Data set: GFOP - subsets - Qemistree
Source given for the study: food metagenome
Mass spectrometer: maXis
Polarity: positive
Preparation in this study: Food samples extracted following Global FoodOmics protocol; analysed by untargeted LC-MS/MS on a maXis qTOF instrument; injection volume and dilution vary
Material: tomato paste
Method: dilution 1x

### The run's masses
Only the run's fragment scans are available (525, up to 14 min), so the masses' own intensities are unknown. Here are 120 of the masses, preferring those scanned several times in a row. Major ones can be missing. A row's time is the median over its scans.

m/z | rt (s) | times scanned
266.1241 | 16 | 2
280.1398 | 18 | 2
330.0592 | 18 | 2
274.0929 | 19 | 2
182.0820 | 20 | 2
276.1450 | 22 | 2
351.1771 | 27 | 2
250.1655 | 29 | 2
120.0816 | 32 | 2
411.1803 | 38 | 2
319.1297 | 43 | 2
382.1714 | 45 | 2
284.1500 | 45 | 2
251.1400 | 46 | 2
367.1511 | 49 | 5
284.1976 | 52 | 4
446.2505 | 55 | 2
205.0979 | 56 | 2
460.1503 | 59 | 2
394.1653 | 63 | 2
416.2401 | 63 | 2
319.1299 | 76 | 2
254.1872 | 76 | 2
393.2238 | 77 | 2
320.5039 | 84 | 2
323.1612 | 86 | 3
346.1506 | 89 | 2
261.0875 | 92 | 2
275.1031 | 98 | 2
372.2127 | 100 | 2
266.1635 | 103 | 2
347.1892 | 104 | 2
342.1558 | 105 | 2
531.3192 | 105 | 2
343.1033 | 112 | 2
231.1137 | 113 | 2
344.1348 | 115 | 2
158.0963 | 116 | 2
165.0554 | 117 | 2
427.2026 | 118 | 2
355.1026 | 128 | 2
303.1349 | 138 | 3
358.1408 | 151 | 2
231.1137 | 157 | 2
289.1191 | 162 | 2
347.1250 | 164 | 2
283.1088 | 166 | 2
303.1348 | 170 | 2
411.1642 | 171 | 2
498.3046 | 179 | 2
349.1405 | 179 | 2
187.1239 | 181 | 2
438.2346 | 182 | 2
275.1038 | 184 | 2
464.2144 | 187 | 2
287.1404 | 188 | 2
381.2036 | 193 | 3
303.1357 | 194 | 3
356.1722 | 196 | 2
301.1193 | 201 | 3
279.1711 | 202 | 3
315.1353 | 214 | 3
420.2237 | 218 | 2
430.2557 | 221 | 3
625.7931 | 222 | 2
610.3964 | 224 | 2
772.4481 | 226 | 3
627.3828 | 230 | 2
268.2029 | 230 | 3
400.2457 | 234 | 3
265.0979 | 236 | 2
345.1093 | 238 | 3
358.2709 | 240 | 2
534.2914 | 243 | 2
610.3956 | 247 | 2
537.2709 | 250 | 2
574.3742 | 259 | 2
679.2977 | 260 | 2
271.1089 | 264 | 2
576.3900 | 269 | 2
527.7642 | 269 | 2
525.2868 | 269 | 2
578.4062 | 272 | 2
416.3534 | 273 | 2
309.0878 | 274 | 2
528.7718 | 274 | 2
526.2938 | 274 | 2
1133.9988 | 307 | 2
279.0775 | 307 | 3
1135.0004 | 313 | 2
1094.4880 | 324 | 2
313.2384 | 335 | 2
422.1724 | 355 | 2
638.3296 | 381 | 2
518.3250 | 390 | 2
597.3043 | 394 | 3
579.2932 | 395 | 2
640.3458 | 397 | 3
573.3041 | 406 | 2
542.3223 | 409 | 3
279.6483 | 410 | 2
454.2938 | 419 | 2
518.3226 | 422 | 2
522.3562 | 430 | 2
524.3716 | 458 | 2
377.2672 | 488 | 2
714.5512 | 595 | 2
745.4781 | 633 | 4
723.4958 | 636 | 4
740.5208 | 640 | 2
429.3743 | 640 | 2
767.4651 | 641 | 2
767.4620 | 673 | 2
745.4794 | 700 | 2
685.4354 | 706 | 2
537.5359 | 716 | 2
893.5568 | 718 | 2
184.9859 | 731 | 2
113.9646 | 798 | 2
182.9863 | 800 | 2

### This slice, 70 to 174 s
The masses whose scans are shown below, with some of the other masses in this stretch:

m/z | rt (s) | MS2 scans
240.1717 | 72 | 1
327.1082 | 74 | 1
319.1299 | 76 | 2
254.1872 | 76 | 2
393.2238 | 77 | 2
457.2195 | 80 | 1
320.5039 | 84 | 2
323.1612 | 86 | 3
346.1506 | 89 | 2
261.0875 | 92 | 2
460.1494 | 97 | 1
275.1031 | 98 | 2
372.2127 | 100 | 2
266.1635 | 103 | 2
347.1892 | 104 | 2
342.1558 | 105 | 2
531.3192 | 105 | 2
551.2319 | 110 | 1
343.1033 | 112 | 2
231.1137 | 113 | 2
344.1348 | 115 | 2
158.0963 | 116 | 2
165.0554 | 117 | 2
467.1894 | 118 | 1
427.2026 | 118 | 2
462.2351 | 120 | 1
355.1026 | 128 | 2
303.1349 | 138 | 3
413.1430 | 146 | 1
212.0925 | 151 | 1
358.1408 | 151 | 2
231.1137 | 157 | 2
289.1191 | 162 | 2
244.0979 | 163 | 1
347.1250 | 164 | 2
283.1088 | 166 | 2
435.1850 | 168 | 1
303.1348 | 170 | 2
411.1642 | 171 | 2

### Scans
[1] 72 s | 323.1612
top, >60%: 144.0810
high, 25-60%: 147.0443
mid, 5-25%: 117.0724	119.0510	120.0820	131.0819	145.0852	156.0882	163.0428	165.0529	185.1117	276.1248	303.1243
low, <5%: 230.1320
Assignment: Likely formula C16H22N2O5 ([M+H]+, ion C16H23N2O5+). Estimated probability 0.96.
Candidates for C16H22N2O5 [M+H]+, with the chance of each: OCC1OC(O)C(NCCc2c[nH]c3ccccc23)C(O)C1O (in silico) 0.09; O=CC(NCCc1c[nH]c2ccccc12)C(O)C(O)C(O)CO (in silico) 0.03; OCC1OC(NCCc2c[nH]c3ccccc23)C(O)C(O)C1O (in silico) 0.03; none of these 0.85
Peaks: m/z 120.0820 C8H10N+; m/z 131.0819 C5H11N2O2+; m/z 144.0810 C10H10N+; m/z 147.0443 C9H7O2+; m/z 276.1248 C15H18NO4+ (loss of CH5NO)

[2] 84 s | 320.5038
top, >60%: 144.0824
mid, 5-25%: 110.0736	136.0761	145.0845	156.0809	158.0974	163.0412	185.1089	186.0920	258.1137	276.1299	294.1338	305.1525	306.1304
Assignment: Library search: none. Formula: undetermined.

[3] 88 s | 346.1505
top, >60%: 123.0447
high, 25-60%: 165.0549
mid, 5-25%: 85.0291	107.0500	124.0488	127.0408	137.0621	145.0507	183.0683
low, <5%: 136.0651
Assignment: Likely formula C15H20O8 ([M+NH4]+, ion C15H24NO8+). Estimated probability 0.98.
Peaks: m/z 85.0291 C4H5O2+; m/z 107.0500 C7H7O+; m/z 123.0447 C7H7O2+; m/z 127.0408 C6H7O3+; m/z 145.0507 C6H9O4+; m/z 165.0549 C9H9O3+

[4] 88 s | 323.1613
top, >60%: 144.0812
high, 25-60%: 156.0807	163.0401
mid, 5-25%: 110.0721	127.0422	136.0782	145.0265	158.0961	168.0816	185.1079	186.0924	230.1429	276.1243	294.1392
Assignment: Likely formula C16H22N2O5 ([M+H]+, ion C16H23N2O5+). Estimated probability 0.94.
Peaks: m/z 144.0812 C10H10N+; m/z 163.0401 C9H7O3+; m/z 168.0816 C12H10N+; m/z 185.1079 C12H13N2+; m/z 186.0924 C12H12NO+; m/z 276.1243 C15H18NO4+ (loss of CH5NO)

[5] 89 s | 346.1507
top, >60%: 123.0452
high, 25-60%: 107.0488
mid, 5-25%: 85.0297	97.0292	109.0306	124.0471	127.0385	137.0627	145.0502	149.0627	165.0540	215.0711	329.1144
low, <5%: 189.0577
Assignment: Likely formula C15H20O8 ([M+NH4]+, ion C15H24NO8+). A better scan would help confirm this. Estimated probability 0.92.
Peaks: m/z 85.0297 C4H5O2+; m/z 97.0292 C5H5O2+; m/z 123.0452 C7H7O2+; m/z 145.0502 C6H9O4+; m/z 215.0711 C13H11O3+

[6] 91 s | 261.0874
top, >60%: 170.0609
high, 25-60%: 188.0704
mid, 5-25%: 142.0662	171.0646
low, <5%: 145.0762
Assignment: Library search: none. Formula: undetermined. Low-mass fragments fit 142.0662 C10H8N+.

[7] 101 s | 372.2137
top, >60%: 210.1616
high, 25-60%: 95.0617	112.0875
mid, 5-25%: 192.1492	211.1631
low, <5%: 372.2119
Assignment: Likely formula C17H29N3O6 ([M+H]+, ion C17H30N3O6+). Estimated probability 0.80.
Candidates for C17H29N3O6 [M+H]+, with the chance of each: CCCCCC(=O)NCCc1cncn1C1OC(CO)C(O)C(O)C1O (in silico) 0.13; none of these 0.87
Peaks: m/z 95.0617 C5H7N2+; m/z 112.0875 C5H10N3+; m/z 210.1616 C11H20N3O+; m/z 372.2119 precursor

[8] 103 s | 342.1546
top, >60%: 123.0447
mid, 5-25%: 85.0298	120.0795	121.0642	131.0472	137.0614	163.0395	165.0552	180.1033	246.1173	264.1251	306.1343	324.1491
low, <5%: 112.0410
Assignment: Ion formula probably C16H24NO7+. Estimated probability 0.73.
Peaks: m/z 85.0298 C4H5O2+; m/z 112.0410 C5H6NO2+; m/z 123.0447 C7H7O2+; m/z 137.0614 C8H9O2+; m/z 163.0395 C9H7O3+; m/z 165.0552 C9H9O3+; m/z 180.1033 C10H14NO2+; m/z 264.1251 C14H18NO4+ (loss of C2H6O3); m/z 306.1343 C16H20NO5+ (loss of 2 H2O)

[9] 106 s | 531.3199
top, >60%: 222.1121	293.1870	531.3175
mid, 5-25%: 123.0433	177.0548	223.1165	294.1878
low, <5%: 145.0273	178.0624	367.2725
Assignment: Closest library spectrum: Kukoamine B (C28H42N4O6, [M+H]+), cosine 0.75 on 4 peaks; too weak to name it. Formula: undetermined.

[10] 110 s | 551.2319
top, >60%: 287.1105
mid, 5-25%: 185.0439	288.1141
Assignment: Ion formula probably C22H40NaO14+. Estimated probability 0.70.
Peaks: m/z 185.0439 C6H10NaO5+; m/z 287.1105 C11H20NaO7+

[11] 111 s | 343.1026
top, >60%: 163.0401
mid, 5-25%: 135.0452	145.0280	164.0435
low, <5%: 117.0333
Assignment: [M+H]+ of C15H18O9; a weak lead is Caffeic acid hexoside, O=C(C=Cc1ccc(O)c(O)c1)OC1OC(CO)C(O)C(O)C1O or something close to it. Estimated probability 0.60. Likely class: Cinnamic acids and derivatives.
Peaks: m/z 117.0333 C8H5O+; m/z 135.0452 C8H7O2+; m/z 163.0401 C9H7O3+

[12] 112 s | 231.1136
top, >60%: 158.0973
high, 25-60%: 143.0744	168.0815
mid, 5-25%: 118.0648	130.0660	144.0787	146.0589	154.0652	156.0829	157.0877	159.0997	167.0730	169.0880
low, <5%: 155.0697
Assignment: Tetrahydroharman-3-carboxylic acid, C13H14N2O2, [M+H]+, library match (level 2). SMILES CC1NC(C(=O)O)Cc2c1[nH]c1ccccc21. Belongs to Alkaloids and derivatives > Harmala alkaloids.
Peaks: m/z 130.0660 C9H8N+ indolylmethyl (quinolinium); m/z 143.0744 C10H9N+•; m/z 154.0652 C11H8N+ (loss of C2H7NO2); m/z 158.0973 C11H12N+ (loss of C2H3NO2); m/z 168.0815 C12H10N+ (loss of CH5NO2)

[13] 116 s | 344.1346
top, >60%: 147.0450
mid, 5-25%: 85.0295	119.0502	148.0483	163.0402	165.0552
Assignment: [M+NH4]+ of C15H18O8; a weak lead is Coumaroyl Hexoside, O=C(C=Cc1ccc(O)cc1)OC1OC(CO)C(O)C(O)C1O or something close to it. Estimated probability 0.56. Likely class: Cinnamic acids and derivatives.
Peaks: m/z 85.0295 C4H5O2+; m/z 119.0502 C8H7O+; m/z 147.0450 C9H7O2+; m/z 163.0402 C9H7O3+; m/z 165.0552 C9H9O3+

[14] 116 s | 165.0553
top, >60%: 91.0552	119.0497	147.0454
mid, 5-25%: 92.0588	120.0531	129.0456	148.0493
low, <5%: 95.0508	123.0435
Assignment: Composition C9H9O3+; not identified further. Estimated probability 1.00. Likely class: Cinnamic acids and derivatives.
Peaks: m/z 91.0552 C7H7+ (loss of C2H2O3); m/z 119.0497 C8H7O+ (loss of CH2O2); m/z 147.0454 C9H7O2+ (loss of H2O)

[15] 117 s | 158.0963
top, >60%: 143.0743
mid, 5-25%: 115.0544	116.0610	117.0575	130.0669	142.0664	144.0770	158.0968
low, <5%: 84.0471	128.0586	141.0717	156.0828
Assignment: Composition C11H12N+; not identified further. May be an in-source fragment. Estimated probability 1.00.
Peaks: m/z 115.0544 C9H7+ (loss of C2H5N); m/z 117.0575 C8H7N+•; m/z 130.0669 C9H8N+ (loss of C2H4); m/z 141.0717 C11H9+ (loss of NH3); m/z 142.0664 C10H8N+ (loss of CH4); m/z 143.0743 C10H9N+•; m/z 158.0968 precursor

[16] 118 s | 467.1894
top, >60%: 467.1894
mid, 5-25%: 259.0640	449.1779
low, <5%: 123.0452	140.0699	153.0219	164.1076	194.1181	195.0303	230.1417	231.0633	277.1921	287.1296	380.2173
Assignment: Ion formula probably C21H32NaO10+. A better scan would help confirm this.

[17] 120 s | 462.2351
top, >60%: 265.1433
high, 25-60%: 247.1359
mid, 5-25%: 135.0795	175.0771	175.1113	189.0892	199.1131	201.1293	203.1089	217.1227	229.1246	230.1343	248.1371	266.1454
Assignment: Composition C21H36NO10+; not identified further.

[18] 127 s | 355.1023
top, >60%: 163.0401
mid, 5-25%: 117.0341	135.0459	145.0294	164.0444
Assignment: Neutral formula C16H18O9 ([M+H]+); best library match Chlorogenic Acid, SMILES O=C(C=Cc1ccc(O)c(O)c1)OC1CC(O)(C(=O)O)CC(O)C1O. The isomer Cryptochlorogenic acid (O=C(C=Cc1ccc(O)c(O)c1)OC1C(O)CC(O)(C(=O)O)CC1O) fits about as well. (Organooxygen compounds).
Peaks: m/z 117.0341 C8H5O+; m/z 135.0459 C8H7O2+; m/z 145.0294 C9H5O2+; m/z 163.0401 C9H7O3+

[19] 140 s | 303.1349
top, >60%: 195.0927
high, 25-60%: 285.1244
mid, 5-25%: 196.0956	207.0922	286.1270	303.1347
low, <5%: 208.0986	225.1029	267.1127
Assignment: [M+H]+ of C16H18N2O4; best candidate, uncertain: Aspergillspin B, OCC(O)C(O)CC(O)c1nccc2c1[nH]c1ccccc12. Estimated probability 0.63. Likely class: Harmala alkaloids.
Candidates for C16H18N2O4 [M+H]+, with the chance of each: Aspergillspin B, OCC(O)C(O)CC(O)c1nccc2c1[nH]c1ccccc12 0.63; none of these 0.37
Peaks: m/z 195.0927 C13H11N2+; m/z 207.0922 C14H11N2+; m/z 208.0986 C11H14NO3+ (loss of C5H5NO); m/z 225.1029 C14H13N2O+ (loss of C2H6O3); m/z 285.1244 C16H17N2O3+ (loss of H2O); m/z 303.1347 precursor

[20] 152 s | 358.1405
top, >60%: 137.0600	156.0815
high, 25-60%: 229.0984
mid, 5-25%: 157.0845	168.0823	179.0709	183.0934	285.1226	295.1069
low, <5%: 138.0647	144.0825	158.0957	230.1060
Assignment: Ion formula probably C18H20N3O5+. Estimated probability 0.59.
Peaks: m/z 137.0600 C8H9O2+; m/z 144.0825 C10H10N+; m/z 156.0815 C11H10N+; m/z 168.0823 C12H10N+; m/z 179.0709 C10H11O3+; m/z 183.0934 C12H11N2+; m/z 229.0984 C13H13N2O2+

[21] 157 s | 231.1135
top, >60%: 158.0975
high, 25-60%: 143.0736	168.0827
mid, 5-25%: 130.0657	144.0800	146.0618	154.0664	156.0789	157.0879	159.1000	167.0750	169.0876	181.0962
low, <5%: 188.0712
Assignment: Neutral formula C13H14N2O2 ([M+H]+); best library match Tetrahydroharman-3-carboxylic acid, SMILES CC1NC(C(=O)O)Cc2c1[nH]c1ccccc21.
Peaks: m/z 130.0657 C9H8N+ indolylmethyl (quinolinium); m/z 143.0736 C10H9N+•; m/z 146.0618 C9H8NO+ (loss of C4H7NO); m/z 154.0664 C11H8N+ (loss of C2H7NO2); m/z 158.0975 C11H12N+ (loss of C2H3NO2); m/z 168.0827 C12H10N+ (loss of CH5NO2); m/z 188.0712 C11H10NO2+ (loss of C2H5N)

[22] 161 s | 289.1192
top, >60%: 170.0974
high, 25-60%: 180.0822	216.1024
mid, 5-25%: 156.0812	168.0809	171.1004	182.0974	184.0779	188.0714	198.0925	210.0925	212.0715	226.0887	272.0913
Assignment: Likely formula C15H16N2O4 ([M+H]+, ion C15H17N2O4+). Estimated probability 0.99.
Candidates for C15H16N2O4 [M+H]+, with the chance of each: O=C(O)CCC1NC(C(=O)O)Cc2c1[nH]c1ccccc21 0.49; O=C(O)CCC1(C(=O)O)NCCc2c1[nH]c1ccccc21 0.09; none of these 0.42
Peaks: m/z 156.0812 C11H10N+; m/z 168.0809 C12H10N+; m/z 170.0974 C12H12N+; m/z 180.0822 C13H10N+; m/z 182.0974 C13H12N+; m/z 184.0779 C12H10NO+; m/z 188.0714 C11H10NO2+; m/z 198.0925 C13H12NO+ (loss of C2H5NO3); m/z 210.0925 C14H12NO+ (loss of CH5NO3); m/z 212.0715 C13H10NO2+ (loss of C2H7NO2); m/z 216.1024 C13H14NO2+ (loss of C2H3NO2); m/z 226.0887 C14H12NO2+ (loss of CH5NO2)

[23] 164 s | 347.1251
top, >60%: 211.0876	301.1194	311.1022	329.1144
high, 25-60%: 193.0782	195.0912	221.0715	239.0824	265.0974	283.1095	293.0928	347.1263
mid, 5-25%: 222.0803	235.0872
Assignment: Likely formula C17H18N2O6 ([M+H]+, ion C17H19N2O6+). Estimated probability 0.99.
Candidates for C17H18N2O6 [M+H]+, with the chance of each: O=C(O)c1cc2c([nH]c3ccccc32)c(C(O)CC(O)C(O)CO)n1 (in silico) 0.14; none of these 0.86
Peaks: m/z 193.0782 C13H9N2+; m/z 195.0912 C10H13NO3+•; m/z 211.0876 C13H11N2O+; m/z 221.0715 C14H9N2O+; m/z 222.0803 C14H10N2O+•; m/z 235.0872 C15H11N2O+; m/z 239.0824 C14H11N2O2+; m/z 265.0974 C16H13N2O2+; m/z 283.1095 C16H15N2O3+ (loss of CH2O2 + H2O); m/z 293.0928 C17H13N2O3+ (loss of 3 H2O); m/z 301.1194 C16H17N2O4+ (loss of CH2O2); m/z 329.1144 C17H17N2O5+ (loss of H2O); m/z 347.1263 precursor

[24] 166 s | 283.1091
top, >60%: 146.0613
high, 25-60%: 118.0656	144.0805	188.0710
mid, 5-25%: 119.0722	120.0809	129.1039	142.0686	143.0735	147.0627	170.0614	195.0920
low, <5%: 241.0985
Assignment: Composition C16H15N2O3+; not identified further. Estimated probability 0.94.
Candidates for C16H15N2O3 [M]+, with the chance of each: O=C(O)C(Cc1c[nH]c2ccccc12)[n+]1cccc(O)c1 (in silico) 0.23; none of these 0.77
Peaks: m/z 118.0656 C8H8N+; m/z 120.0809 C8H10N+; m/z 143.0735 C10H9N+•; m/z 146.0613 C9H8NO+; m/z 170.0614 C11H8NO+; m/z 188.0710 C11H10NO2+ (loss of C5H5NO); m/z 195.0920 C13H11N2+ (loss of C3H4O3); m/z 241.0985 C14H13N2O2+ (loss of C2H2O)

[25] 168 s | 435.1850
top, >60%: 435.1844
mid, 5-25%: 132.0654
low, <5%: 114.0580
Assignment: Composition C17H32NaO11+; not identified further. Another ion of the same compound would help confirm this.

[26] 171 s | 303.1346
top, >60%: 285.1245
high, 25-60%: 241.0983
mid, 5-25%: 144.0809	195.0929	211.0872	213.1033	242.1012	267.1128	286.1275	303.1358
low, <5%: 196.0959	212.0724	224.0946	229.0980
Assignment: [M+H]+ of C16H18N2O4; best candidate, uncertain: Aspergillspin B, OCC(O)C(O)CC(O)c1nccc2c1[nH]c1ccccc12. Estimated probability 0.51. Likely class: Harmala alkaloids.
Candidates for C16H18N2O4 [M+H]+, with the chance of each: Aspergillspin B, OCC(O)C(O)CC(O)c1nccc2c1[nH]c1ccccc12 0.51; OCC1C(O)C(O)C(O)c2nc(C=Cc3ccccc3)cn21 0.07; CC(O)C(O)C=C1NC(C(=O)O)Cc2c1[nH]c1ccccc21 (in silico) 0.03; none of these 0.39
Peaks: m/z 144.0809 C10H10N+; m/z 195.0929 C13H11N2+; m/z 211.0872 C13H11N2O+ (loss of C3H8O3); m/z 212.0724 C13H10NO2+ (loss of C3H9NO2); m/z 213.1033 C13H13N2O+ (loss of C3H6O3); m/z 229.0980 C13H13N2O2+ (loss of C3H6O2); m/z 241.0983 C14H13N2O2+ (loss of C2H6O2); m/z 285.1245 C16H17N2O3+ (loss of H2O); m/z 303.1358 precursor

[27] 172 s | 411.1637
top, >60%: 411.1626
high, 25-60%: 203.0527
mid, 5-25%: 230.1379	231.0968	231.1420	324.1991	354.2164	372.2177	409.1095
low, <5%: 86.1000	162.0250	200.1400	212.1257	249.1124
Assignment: Ion formula probably C18H28NaO9+.

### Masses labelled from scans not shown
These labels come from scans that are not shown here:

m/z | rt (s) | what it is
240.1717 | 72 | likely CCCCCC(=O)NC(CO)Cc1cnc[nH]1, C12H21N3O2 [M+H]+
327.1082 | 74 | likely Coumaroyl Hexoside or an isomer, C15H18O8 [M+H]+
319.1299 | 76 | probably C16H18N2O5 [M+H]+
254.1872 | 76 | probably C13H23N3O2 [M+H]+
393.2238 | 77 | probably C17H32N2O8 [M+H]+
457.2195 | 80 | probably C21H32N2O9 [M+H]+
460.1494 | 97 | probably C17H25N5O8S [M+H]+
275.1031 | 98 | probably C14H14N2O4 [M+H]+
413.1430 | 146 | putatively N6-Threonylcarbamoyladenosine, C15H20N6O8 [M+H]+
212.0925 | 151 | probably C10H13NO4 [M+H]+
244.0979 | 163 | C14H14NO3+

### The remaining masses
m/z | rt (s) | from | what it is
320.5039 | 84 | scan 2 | unlabelled
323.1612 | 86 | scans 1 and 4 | probably C16H22N2O5 [M+H]+
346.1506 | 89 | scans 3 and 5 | probably C15H20O8 [M+NH4]+
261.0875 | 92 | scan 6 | unlabelled
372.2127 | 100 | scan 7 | probably C17H29N3O6 [M+H]+
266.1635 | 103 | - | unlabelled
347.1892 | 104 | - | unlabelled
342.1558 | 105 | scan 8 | tentatively C16H24NO7+
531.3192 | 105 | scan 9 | unlabelled
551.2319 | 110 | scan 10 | tentatively C22H40NaO14+
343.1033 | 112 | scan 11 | tentatively Caffeic acid hexoside or an isomer, C15H18O9 [M+H]+
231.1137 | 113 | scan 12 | putatively Tetrahydroharman-3-carboxylic acid, C13H14N2O2 [M+H]+
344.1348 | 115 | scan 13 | tentatively Coumaroyl Hexoside or an isomer, C15H18O8 [M+NH4]+
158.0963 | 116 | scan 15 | C11H12N+
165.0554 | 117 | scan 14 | C9H9O3+
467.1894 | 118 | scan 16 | tentatively C21H32NaO10+
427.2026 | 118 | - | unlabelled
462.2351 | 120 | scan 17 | probably C21H36NO10+
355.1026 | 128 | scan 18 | putatively Chlorogenic Acid or an isomer, C16H18O9 [M+H]+
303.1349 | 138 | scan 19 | tentatively Aspergillspin B, C16H18N2O4 [M+H]+
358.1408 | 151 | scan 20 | tentatively C18H20N3O5+
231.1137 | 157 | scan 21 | putatively Tetrahydroharman-3-carboxylic acid, C13H14N2O2 [M+H]+
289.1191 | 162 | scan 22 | probably C15H16N2O4 [M+H]+
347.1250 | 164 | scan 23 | probably C17H18N2O6 [M+H]+
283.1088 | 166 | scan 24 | C16H15N2O3+
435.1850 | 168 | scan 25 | probably C17H32NaO11+
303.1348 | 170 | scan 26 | tentatively Aspergillspin B, C16H18N2O4 [M+H]+
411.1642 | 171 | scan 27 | tentatively C18H28NaO9+